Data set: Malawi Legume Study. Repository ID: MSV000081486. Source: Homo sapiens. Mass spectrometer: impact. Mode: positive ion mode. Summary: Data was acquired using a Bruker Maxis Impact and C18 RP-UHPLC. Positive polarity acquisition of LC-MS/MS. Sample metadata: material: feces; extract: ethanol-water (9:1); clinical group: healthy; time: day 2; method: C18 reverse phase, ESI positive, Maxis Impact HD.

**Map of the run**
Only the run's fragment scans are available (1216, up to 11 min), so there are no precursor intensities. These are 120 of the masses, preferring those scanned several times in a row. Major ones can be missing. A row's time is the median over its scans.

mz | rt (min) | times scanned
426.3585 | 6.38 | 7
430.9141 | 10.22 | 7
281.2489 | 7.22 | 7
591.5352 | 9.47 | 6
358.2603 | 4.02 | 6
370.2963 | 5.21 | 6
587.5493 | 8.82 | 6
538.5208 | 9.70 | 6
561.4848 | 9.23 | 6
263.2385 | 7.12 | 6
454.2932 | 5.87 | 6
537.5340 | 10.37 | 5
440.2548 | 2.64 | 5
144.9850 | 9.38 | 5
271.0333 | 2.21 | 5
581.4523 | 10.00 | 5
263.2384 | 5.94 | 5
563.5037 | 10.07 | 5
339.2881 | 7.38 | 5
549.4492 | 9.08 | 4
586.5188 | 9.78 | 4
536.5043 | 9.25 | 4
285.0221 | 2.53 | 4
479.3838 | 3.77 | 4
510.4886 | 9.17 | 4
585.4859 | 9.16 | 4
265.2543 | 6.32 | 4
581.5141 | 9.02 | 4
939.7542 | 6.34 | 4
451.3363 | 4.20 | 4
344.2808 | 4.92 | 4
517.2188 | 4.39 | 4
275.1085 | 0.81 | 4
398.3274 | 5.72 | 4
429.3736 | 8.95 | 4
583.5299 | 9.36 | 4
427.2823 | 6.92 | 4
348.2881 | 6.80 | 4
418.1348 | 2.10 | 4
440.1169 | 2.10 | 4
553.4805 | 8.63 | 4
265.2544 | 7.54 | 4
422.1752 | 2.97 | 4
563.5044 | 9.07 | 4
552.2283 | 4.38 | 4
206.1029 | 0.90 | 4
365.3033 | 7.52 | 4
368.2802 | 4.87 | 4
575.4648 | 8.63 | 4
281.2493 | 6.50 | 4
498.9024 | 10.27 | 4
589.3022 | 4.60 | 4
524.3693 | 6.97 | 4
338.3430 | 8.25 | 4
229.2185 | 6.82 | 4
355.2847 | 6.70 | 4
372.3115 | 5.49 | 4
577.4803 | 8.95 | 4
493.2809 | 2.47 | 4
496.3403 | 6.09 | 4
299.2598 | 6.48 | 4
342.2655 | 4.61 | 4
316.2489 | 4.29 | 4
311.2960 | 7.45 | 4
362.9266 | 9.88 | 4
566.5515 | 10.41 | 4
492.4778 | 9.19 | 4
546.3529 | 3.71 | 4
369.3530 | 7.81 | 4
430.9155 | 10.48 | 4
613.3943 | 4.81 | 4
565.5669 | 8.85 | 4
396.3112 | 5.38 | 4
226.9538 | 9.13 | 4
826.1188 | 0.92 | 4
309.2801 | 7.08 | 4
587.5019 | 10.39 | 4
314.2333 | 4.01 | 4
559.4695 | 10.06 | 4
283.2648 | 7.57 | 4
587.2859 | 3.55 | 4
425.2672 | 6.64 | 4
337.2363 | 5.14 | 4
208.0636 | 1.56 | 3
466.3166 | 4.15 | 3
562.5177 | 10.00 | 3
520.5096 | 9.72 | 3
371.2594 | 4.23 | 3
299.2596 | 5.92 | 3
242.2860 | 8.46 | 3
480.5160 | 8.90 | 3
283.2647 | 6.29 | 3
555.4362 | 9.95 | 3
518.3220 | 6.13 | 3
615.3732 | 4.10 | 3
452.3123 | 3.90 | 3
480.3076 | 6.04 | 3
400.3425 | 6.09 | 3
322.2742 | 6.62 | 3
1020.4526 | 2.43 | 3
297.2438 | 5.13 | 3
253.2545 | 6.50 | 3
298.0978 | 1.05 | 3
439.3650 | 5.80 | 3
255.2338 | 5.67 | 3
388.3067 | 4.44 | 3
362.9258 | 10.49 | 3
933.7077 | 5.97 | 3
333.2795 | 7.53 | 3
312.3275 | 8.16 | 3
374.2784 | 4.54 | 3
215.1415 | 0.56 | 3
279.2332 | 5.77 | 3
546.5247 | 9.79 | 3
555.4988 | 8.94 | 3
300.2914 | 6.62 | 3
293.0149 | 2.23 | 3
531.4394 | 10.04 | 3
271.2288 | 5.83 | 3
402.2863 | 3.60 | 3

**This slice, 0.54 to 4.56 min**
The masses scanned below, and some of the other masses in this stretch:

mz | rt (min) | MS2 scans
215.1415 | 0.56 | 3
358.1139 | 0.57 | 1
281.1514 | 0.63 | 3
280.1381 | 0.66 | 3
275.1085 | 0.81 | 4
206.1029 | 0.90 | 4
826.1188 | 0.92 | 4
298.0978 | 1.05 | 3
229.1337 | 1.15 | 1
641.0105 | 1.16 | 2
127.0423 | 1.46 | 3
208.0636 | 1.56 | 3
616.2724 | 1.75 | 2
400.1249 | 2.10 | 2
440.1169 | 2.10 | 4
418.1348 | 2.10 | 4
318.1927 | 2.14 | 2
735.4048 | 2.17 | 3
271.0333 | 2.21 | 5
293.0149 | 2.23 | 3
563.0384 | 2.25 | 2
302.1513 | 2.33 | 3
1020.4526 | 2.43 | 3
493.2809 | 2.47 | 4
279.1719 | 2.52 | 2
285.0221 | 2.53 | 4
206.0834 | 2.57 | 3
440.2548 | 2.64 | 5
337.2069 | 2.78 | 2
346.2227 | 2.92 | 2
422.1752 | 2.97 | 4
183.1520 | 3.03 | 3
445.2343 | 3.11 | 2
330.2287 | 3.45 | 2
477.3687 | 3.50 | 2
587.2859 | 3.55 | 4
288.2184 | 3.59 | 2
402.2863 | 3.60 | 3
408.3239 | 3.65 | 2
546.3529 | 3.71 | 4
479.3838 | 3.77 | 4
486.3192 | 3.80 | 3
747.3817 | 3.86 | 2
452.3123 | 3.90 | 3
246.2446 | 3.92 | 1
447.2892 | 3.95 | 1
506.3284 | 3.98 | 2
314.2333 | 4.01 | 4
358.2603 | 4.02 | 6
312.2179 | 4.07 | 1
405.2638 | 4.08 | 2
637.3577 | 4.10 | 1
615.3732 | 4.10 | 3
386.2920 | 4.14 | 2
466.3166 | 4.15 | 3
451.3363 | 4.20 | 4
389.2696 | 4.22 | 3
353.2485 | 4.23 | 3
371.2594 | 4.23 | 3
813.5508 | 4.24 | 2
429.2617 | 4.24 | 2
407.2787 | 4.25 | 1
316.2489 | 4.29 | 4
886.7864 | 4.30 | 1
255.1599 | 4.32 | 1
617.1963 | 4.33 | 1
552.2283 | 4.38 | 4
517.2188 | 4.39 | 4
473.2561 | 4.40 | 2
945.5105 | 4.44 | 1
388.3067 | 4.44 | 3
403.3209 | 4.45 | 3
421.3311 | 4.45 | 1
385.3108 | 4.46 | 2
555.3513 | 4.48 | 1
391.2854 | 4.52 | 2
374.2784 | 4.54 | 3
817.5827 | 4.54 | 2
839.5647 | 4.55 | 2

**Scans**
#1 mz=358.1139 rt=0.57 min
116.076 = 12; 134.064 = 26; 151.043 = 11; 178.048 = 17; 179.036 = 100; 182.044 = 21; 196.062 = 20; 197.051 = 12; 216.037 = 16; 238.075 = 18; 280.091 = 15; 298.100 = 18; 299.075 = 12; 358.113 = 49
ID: Best ion formula, uncertain: C15H20NO9+. (p = 0.66).
Peaks:
m/z 179.036 C9H7O4+
m/z 182.044 C8H8NO4+
m/z 196.062 C9H10NO4+
m/z 216.037 C4H10NO9+
m/z 238.075 C11H12NO5+
m/z 358.113 C15H20NO9+ (precursor)

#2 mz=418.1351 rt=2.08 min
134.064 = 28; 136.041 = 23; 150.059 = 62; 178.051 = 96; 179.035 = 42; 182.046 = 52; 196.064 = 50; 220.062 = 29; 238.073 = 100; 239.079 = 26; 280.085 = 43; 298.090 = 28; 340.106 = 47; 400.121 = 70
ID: Ion C17H24NO11+, likely [M+H]+ of C17H23NO11; structure open. (p = 0.95).
Ranked candidates for C17H23NO11 [M+H]+:
CC(=O)NC1C(O)C=C(C(=O)O)OC1C(OC(C)=O)C(COC(C)=O)OC(C)=O (0.18)
other (0.82)
Peaks:
m/z 136.041 C7H6NO2+
m/z 178.051 C9H8NO3+
m/z 179.035 C9H7O4+
m/z 182.046 C8H8NO4+
m/z 220.062 C11H10NO4+
m/z 238.073 C11H12NO5+
m/z 280.085 C13H14NO6+
m/z 340.106 C15H18NO8+

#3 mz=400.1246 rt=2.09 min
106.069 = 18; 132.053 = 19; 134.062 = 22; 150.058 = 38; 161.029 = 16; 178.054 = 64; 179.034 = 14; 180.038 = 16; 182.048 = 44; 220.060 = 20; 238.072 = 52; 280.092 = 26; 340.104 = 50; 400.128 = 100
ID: Elutes with scan 2, and the two masses fit one molecule, C17H23NO11, as [M+H]+ there and [M+H-H2O]+ here. The ion is then C17H22NO10+.

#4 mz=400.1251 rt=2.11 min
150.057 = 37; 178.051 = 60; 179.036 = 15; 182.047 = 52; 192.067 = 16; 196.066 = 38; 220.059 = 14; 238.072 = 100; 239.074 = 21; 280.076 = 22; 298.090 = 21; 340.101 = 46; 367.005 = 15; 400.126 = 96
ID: Elutes with scan 2, and together they fit one molecule, C17H23NO11, as [M+H]+ there and [M+H-H2O]+ here. That would make the ion C17H22NO10+.
Peaks:
m/z 150.057 C8H8NO2+
m/z 178.051 C9H8NO3+
m/z 179.036 C9H7O4+
m/z 182.047 C8H8NO4+
m/z 192.067 C10H10NO3+
m/z 238.072 C11H12NO5+
m/z 400.126 C17H22NO10+ (precursor)

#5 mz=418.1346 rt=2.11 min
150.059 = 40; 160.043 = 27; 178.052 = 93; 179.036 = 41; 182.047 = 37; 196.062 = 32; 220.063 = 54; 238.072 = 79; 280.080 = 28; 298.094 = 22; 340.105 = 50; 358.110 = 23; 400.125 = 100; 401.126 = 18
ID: Ion C17H24NO11+, likely [M+H]+ of C17H23NO11; structure open. (p = 0.96).
Ranked candidates for C17H23NO11 [M+H]+:
CC(=O)NC1C(O)C=C(C(=O)O)OC1C(OC(C)=O)C(COC(C)=O)OC(C)=O (0.19)
other (0.81)
Peaks:
m/z 178.052 C9H8NO3+
m/z 179.036 C9H7O4+
m/z 182.047 C8H8NO4+
m/z 196.062 C9H10NO4+
m/z 220.063 C11H10NO4+
m/z 238.072 C11H12NO5+
m/z 298.094 C13H16NO7+
m/z 340.105 C15H18NO8+
m/z 400.125 C17H22NO10+

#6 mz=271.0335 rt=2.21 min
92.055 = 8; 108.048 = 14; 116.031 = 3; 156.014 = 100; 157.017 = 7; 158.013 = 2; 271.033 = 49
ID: Putatively sulfamethizole (C9H10N4O2S2, [M+H]+): s1c(C)nnc1NS(=O)(=O)c1ccc(N)cc1. (Benzenoids / Benzene and substituted derivatives)

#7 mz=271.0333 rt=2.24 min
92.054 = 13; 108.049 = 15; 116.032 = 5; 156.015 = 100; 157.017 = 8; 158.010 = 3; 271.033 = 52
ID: [M+H]+, C9H10N4O2S2, Cc1nnc(NS(=O)(=O)c2ccc(N)cc2)s1, sulfamethizole [level 2]. Class: Benzene and substituted derivatives.
Peaks:
m/z 158.010 C6H8NS2+
m/z 271.033 C9H11N4O2S2+ (precursor)

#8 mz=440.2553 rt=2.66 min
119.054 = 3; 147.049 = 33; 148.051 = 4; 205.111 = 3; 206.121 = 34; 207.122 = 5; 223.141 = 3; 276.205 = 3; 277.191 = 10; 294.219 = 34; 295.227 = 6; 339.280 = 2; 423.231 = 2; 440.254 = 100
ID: Ion C25H34N3O4+, likely [M+H]+ of C25H33N3O4; structure open. (p = 0.97). Likely class: Cinnamic acids and derivatives.
Ranked candidates for C25H33N3O4 [M+H]+:
NCCCCN(CCCNC(=O)CCc1ccc(O)cc1)C(=O)C=Cc1ccc(O)cc1 (in silico) (0.13)
O=C(C=Cc1ccc(O)cc1)NCCCCNCCCNC(=O)CCc1ccc(O)cc1 (in silico) (0.09)
other (0.78)
Peaks:
m/z 206.121 C12H16NO2+
m/z 277.191 C16H25N2O2+
m/z 294.219 C16H28N3O2+
m/z 423.231 C25H31N2O4+
m/z 440.254 C25H34N3O4+ (precursor)

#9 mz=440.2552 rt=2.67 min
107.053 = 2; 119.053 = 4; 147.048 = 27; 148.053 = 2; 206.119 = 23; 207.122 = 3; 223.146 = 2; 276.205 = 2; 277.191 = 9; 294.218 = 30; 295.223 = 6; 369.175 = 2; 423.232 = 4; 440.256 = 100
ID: Ion C25H34N3O4+, likely [M+H]+ of C25H33N3O4; structure open. (p = 0.97). Likely class: Cinnamic acids and derivatives.
Ranked candidates for C25H33N3O4 [M+H]+:
NCCCCN(CCCNC(=O)CCc1ccc(O)cc1)C(=O)C=Cc1ccc(O)cc1 (in silico) (0.13)
O=C(C=Cc1ccc(O)cc1)NCCCCNCCCNC(=O)CCc1ccc(O)cc1 (in silico) (0.09)
other (0.78)
Peaks:
m/z 206.119 C12H16NO2+
m/z 223.146 C12H19N2O2+
m/z 277.191 C16H25N2O2+
m/z 294.218 C16H28N3O2+
m/z 423.232 C25H31N2O4+
m/z 440.256 C25H34N3O4+ (precursor)

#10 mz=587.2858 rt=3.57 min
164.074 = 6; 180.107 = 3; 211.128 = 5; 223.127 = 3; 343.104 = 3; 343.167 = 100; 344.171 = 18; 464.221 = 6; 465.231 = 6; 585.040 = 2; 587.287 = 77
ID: Ion C33H39N4O6+, likely [M+H]+ of C33H38N4O6; structure open. (p = 0.95). Likely class: Tetrapyrroles and derivatives.
Ranked candidates for C33H38N4O6 [M+H]+:
C=CC1=C(C)C(Cc2[nH]c(C=C3N=C(CC4NC(=O)C(C)=C4C=C)C(C)=C3CCC(=O)O)c(CCC(=O)O)c2C)NC1=O (in silico) (0.13)
other (0.87)
Peaks:
m/z 211.128 C7H19N2O5+
m/z 343.167 C19H23N2O4+
m/z 587.287 C33H39N4O6+ (precursor)

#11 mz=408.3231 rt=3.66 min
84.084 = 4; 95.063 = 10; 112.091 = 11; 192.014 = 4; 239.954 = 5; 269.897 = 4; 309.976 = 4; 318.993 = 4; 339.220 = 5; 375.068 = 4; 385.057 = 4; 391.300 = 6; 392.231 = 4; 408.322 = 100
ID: Best ion formula, uncertain: C23H42N3O3+. This scan alone may not settle the call.

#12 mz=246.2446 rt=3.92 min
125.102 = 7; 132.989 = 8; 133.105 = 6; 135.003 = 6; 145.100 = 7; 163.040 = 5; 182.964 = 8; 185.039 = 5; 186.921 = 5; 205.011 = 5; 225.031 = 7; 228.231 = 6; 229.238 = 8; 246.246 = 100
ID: Composition C14H32NO2+; not identified further. This scan alone may not settle the call.

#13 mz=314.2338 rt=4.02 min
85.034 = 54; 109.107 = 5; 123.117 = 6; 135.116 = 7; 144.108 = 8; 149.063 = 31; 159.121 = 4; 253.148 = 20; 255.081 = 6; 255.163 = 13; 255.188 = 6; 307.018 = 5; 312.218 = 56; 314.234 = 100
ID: Composition C17H32NO4+; not identified further. This scan alone may not settle the call.

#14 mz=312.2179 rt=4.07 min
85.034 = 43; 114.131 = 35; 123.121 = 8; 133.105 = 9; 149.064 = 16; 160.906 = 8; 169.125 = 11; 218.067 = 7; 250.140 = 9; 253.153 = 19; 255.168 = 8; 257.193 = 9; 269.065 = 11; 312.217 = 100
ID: Composition C17H30NO4+; not identified further. This scan alone may not settle the call. Some main peaks are unassigned, so the spectrum may be mixed.

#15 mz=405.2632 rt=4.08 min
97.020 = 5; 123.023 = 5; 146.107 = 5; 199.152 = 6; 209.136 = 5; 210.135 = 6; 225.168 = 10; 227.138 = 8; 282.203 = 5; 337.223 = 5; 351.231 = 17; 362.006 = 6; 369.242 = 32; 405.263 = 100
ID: Best ion formula, uncertain: C24H37O5+.

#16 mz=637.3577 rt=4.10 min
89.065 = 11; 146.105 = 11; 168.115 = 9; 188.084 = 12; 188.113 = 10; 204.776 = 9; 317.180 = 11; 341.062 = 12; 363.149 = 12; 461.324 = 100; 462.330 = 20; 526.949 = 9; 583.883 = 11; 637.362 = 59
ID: Best ion formula, uncertain: C32H54NaO11+. This scan alone may not settle the call. (p = 0.76).
Peaks:
m/z 461.324 C26H46NaO5+
m/z 637.362 C32H54NaO11+ (precursor)

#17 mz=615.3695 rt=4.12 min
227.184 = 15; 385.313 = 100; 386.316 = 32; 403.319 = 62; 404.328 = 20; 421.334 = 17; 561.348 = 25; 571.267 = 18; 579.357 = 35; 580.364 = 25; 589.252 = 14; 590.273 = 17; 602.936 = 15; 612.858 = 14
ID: Composition C32H55O11+; not identified further. This scan alone may not settle the call.

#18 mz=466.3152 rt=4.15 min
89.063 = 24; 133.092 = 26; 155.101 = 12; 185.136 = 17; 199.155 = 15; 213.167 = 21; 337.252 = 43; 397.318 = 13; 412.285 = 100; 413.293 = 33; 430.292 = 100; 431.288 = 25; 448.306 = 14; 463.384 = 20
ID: Composition C26H44NO6+; not identified further.

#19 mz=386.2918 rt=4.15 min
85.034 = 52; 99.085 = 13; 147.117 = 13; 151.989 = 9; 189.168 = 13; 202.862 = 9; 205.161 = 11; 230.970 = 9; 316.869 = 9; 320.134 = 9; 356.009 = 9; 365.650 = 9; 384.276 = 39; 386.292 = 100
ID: Best ion formula, uncertain: C21H40NO5+. This scan alone may not settle the call.

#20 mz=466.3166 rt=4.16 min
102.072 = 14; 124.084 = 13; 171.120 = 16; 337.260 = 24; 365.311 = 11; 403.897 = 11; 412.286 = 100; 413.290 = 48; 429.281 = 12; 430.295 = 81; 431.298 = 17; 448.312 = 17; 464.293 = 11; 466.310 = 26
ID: Composition C26H44NO6+; not identified further. (p = 0.99). Likely class: Steroids and steroid derivatives.
Peaks:
m/z 337.260 C17H37O6+
m/z 412.286 C26H38NO3+
m/z 430.295 C26H40NO4+
m/z 448.312 C26H42NO5+

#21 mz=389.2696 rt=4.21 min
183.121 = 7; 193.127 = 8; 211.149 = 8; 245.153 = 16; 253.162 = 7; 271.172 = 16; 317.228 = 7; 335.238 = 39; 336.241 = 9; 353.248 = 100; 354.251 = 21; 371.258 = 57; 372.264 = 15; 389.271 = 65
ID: Composition C24H37O4+; not identified further. (p = 1.00). Likely class: Steroids and steroid derivatives. Possibly formed in the source.
Peaks:
m/z 211.149 C16H19+
m/z 245.153 C16H21O2+
m/z 271.172 C18H23O2+
m/z 317.228 C24H29+
m/z 335.238 C24H31O+
m/z 353.248 C24H33O2+
m/z 371.258 C24H35O3+
m/z 389.271 C24H37O4+ (precursor)

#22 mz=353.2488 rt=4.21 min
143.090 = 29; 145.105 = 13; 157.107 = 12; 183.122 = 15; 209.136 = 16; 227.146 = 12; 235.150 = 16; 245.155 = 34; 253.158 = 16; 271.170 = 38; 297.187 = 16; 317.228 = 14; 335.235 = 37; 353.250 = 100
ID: Composition C24H33O2+; not identified further. (p = 1.00). Likely class: Steroids and steroid derivatives. Possibly formed in the source.
Peaks:
m/z 227.146 C16H19O+
m/z 235.150 C18H19+
m/z 245.155 C16H21O2+
m/z 253.158 C18H21O+
m/z 271.170 C18H23O2+
m/z 297.187 C20H25O2+
m/z 317.228 C24H29+
m/z 353.250 C24H33O2+ (precursor)

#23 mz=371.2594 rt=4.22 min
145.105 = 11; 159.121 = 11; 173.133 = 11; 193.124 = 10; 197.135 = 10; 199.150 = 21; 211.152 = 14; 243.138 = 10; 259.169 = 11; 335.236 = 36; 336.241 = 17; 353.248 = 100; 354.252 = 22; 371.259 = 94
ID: Composition C24H35O3+; not identified further. Possibly formed in the source. (p = 0.99).
Peaks:
m/z 173.133 C13H17+
m/z 193.124 C12H17O2+
m/z 197.135 C15H17+
m/z 199.150 C15H19+
m/z 243.138 C16H19O2+
m/z 259.169 C17H23O2+
m/z 335.236 C24H31O+
m/z 353.248 C24H33O2+
m/z 371.259 C24H35O3+ (precursor)

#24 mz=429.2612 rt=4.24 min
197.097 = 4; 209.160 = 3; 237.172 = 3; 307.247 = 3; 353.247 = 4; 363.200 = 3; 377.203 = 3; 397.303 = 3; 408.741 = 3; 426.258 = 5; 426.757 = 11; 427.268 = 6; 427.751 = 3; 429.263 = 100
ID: Best ion formula, uncertain: C24H38NaO5+. This scan alone may not settle the call.

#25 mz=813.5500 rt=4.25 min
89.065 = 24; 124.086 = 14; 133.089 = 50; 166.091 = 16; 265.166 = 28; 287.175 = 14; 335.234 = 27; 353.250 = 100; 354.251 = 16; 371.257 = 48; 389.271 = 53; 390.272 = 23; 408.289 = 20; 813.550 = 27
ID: Best ion formula, uncertain: C48H77O10+.

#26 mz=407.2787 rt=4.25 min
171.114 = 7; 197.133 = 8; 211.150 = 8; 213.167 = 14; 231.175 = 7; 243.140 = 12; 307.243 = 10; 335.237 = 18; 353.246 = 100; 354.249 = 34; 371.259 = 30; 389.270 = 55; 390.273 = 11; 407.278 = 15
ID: Composition C24H39O5+; not identified further. This scan alone may not settle the call.

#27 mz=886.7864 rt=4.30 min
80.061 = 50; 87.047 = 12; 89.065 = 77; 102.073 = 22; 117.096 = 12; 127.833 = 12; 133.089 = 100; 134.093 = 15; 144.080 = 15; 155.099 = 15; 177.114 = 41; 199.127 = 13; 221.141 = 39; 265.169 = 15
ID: Best ion formula, uncertain: C56H104NO6+.

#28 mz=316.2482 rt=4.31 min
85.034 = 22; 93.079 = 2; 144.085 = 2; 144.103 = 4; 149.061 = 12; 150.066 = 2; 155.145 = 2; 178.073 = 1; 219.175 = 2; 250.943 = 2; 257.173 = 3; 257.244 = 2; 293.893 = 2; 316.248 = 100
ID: Composition C17H34NO4+; not identified further.

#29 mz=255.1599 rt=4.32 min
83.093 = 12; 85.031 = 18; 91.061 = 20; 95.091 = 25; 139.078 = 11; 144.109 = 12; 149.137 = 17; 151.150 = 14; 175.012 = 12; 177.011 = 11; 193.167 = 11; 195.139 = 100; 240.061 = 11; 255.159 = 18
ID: Best ion formula, uncertain: C14H23O4+. Some main peaks are unassigned, so the spectrum may be mixed.

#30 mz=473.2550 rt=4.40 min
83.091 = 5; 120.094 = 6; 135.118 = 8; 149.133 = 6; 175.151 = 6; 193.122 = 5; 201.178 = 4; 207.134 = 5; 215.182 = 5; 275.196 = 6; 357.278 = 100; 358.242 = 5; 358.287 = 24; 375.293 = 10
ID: Composition C24H41O7S+; not identified further. This scan alone may not settle the call. Some main peaks are unassigned, so the spectrum may be mixed.

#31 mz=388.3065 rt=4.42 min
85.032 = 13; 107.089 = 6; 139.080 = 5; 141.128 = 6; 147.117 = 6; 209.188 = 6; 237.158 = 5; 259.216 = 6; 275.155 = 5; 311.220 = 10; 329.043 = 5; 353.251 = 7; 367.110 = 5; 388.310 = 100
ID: Best ion formula, uncertain: C21H42NO5+. This scan alone may not settle the call.

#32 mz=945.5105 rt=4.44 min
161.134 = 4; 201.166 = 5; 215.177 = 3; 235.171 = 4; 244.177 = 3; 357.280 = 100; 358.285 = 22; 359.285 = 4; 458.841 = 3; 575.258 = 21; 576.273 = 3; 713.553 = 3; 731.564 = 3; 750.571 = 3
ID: Composition C48H81O14S2+; not identified further. This scan alone may not settle the call. (p = 0.90).
Peaks:
m/z 201.166 C15H21+
m/z 235.171 C15H23O2+
m/z 357.280 C24H37O2+

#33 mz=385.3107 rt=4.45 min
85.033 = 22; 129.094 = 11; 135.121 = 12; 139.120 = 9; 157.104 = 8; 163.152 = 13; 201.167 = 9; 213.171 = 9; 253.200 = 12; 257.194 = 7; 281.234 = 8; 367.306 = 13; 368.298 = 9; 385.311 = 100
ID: Composition C26H41O2+; not identified further. This scan alone may not settle the call.

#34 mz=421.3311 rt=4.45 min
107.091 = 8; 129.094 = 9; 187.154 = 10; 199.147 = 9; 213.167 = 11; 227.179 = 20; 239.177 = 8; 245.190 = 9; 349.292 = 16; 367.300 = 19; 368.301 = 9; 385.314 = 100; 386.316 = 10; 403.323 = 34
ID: Composition C26H45O4+; not identified further. This scan alone may not settle the call. (p = 0.98).
Peaks:
m/z 213.167 C16H21+
m/z 227.179 C17H23+
m/z 245.190 C17H25O+
m/z 349.292 C26H37+
m/z 367.300 C26H39O+
m/z 385.314 C26H41O2+
m/z 403.323 C26H43O3+

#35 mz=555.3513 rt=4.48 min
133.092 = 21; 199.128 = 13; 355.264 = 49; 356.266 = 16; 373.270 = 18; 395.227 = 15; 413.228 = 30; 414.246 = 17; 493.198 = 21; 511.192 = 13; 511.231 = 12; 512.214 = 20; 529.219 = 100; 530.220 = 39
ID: Best ion formula, uncertain: C30H51O9+. This scan alone may not settle the call. Some main peaks are unassigned, so the spectrum may be mixed.

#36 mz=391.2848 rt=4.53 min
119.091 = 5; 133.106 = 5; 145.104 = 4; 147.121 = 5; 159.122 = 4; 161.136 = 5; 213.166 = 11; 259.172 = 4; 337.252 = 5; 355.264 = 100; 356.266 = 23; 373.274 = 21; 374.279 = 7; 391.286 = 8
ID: [M+H-H2O]+ of C24H40O5; probably cholic acid, CC(CCC(=O)O)C1CCC2C3C(O)CC4CC(O)CCC4(C)C3CC(O)C12C or a near isomer. (p = 0.76). Likely class: Steroids and steroid derivatives.
Ranked candidates:
cholic acid, CC(CCC(=O)O)C1CCC2C3C(O)CC4CC(O)CCC4(C)C3CC(O)C12C as [M+H-H2O]+ (0.36)
CC(CCC(=O)O)C1CCC2C3CCC4CC(O)CCC4(C)C34OC4CC12C as [M+H]+ (0.04)
3beta-Hydroxy-11-oxo-5beta-cholan-24-oic Acid, CC(CCC(=O)O)C1CCC2C3CCC4CC(O)CCC4(C)C3C(=O)CC12C as [M+H]+ (0.04)
CC(CCC(=O)O)C1CCC2C3C(O)CC4CC(O)CCC4(C)C3C(O)CC12C as [M+H-H2O]+ (0.04)
3alpha,12alpha,15alpha-Trihydroxy-5beta-cholan-24-oic Acid, CC(CCC(=O)O)C1CC(O)C2C3CCC4CC(O)CCC4(C)C3CC(O)C12C as [M+H-H2O]+ (0.04)
other (0.48)
Peaks:
m/z 213.166 C16H21+
m/z 337.252 C24H33O+
m/z 355.264 C24H35O2+
m/z 373.274 C24H37O3+
m/z 391.286 C24H39O4+ (precursor)

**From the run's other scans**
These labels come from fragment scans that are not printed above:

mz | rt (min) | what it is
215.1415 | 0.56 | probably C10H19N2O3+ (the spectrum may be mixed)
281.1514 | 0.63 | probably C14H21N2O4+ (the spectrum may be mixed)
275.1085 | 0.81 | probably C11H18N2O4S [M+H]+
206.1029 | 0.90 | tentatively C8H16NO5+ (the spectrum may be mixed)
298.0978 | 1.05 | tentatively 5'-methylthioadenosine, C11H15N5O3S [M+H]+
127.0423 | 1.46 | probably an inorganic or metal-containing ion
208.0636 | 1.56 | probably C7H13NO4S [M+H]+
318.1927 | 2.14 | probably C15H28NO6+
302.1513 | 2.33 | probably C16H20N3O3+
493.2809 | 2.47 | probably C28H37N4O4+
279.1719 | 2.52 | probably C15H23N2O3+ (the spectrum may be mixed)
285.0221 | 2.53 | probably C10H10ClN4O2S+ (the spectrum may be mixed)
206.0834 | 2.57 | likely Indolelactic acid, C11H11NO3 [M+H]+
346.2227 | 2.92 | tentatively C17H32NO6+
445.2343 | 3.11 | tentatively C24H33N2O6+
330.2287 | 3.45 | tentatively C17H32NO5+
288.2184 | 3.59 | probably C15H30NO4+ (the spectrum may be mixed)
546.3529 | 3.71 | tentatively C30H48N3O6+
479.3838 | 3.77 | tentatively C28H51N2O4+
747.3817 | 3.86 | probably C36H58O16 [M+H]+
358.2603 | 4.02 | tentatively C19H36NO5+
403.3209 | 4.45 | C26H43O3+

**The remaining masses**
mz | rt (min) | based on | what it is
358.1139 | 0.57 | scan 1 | tentatively C15H20NO9+
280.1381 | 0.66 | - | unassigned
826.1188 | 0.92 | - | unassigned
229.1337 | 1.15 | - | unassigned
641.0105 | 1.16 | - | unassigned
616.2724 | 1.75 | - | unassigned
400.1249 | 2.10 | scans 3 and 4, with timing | probably [M+H-H2O]+ of the molecule that gives 418.1348 (C17H23NO11)
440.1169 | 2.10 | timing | probably [M+Na]+ of the molecule that gives 418.1348 (C17H23NO11)
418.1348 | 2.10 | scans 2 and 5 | probably C17H23NO11 [M+H]+
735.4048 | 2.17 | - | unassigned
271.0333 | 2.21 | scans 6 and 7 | putatively sulfamethizole, C9H10N4O2S2 [M+H]+, often an added standard
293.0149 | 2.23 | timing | probably [M+Na]+ of the molecule that gives 271.0333 (putatively sulfamethizole), often an added standard
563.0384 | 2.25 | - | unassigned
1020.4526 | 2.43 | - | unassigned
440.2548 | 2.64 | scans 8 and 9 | probably C25H33N3O4 [M+H]+
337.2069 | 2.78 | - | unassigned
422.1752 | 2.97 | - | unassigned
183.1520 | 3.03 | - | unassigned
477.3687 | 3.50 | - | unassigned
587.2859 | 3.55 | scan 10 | probably C33H38N4O6 [M+H]+
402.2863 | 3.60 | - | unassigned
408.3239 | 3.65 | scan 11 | tentatively C23H42N3O3+
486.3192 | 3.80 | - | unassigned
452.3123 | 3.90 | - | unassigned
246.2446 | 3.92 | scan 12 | probably C14H32NO2+
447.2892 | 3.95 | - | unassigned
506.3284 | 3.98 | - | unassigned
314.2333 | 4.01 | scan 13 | probably C17H32NO4+
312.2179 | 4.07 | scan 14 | probably C17H30NO4+ (the spectrum may be mixed)
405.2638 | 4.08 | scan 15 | tentatively C24H37O5+
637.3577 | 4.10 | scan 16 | tentatively C32H54NaO11+
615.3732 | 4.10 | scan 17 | probably C32H55O11+
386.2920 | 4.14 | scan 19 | tentatively C21H40NO5+
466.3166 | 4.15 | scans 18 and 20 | probably C26H44NO6+
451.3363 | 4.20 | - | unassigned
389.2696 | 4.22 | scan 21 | C24H37O4+
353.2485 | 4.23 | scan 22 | C24H33O2+
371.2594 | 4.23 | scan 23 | C24H35O3+
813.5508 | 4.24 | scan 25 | tentatively C48H77O10+
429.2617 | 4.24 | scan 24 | tentatively C24H38NaO5+
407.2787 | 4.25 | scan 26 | probably C24H39O5+
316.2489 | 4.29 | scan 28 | probably C17H34NO4+
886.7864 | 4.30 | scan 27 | tentatively C56H104NO6+
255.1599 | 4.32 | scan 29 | tentatively C14H23O4+ (the spectrum may be mixed)
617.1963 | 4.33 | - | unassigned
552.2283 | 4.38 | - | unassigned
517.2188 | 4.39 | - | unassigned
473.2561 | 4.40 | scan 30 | probably C24H41O7S+ (the spectrum may be mixed)
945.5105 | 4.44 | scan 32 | probably C48H81O14S2+
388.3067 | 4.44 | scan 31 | tentatively C21H42NO5+
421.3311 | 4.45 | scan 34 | probably C26H45O4+
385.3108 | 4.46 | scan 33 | probably C26H41O2+
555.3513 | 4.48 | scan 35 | tentatively C30H51O9+ (the spectrum may be mixed)
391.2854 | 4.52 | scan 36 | likely cholic acid or an isomer, C24H40O5 [M+H-H2O]+
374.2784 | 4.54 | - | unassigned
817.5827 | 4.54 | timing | probably [2M+H]+ of the molecule that gives 391.2854 (likely cholic acid or an isomer)
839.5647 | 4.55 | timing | probably [2M+Na]+ of the molecule that gives 391.2854 (likely cholic acid or an isomer)

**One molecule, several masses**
- At 2.10 min, 3 masses probably come from one molecule, C17H23NO11: 418.1348 [M+H]+, 440.1169 [M+Na]+ and 400.1249 [M+H-H2O]+.
- At 2.21 min, 2 masses probably come from one molecule, putatively sulfamethizole (C9H10N4O2S2), often an added standard: 271.0333 [M+H]+ and 293.0149 [M+Na]+.
- At 4.52 min, 3 masses probably come from one molecule, likely cholic acid or an isomer (C24H40O5): 391.2854 [M+H-H2O]+, 817.5827 [2M+H]+ and 839.5647 [2M+Na]+.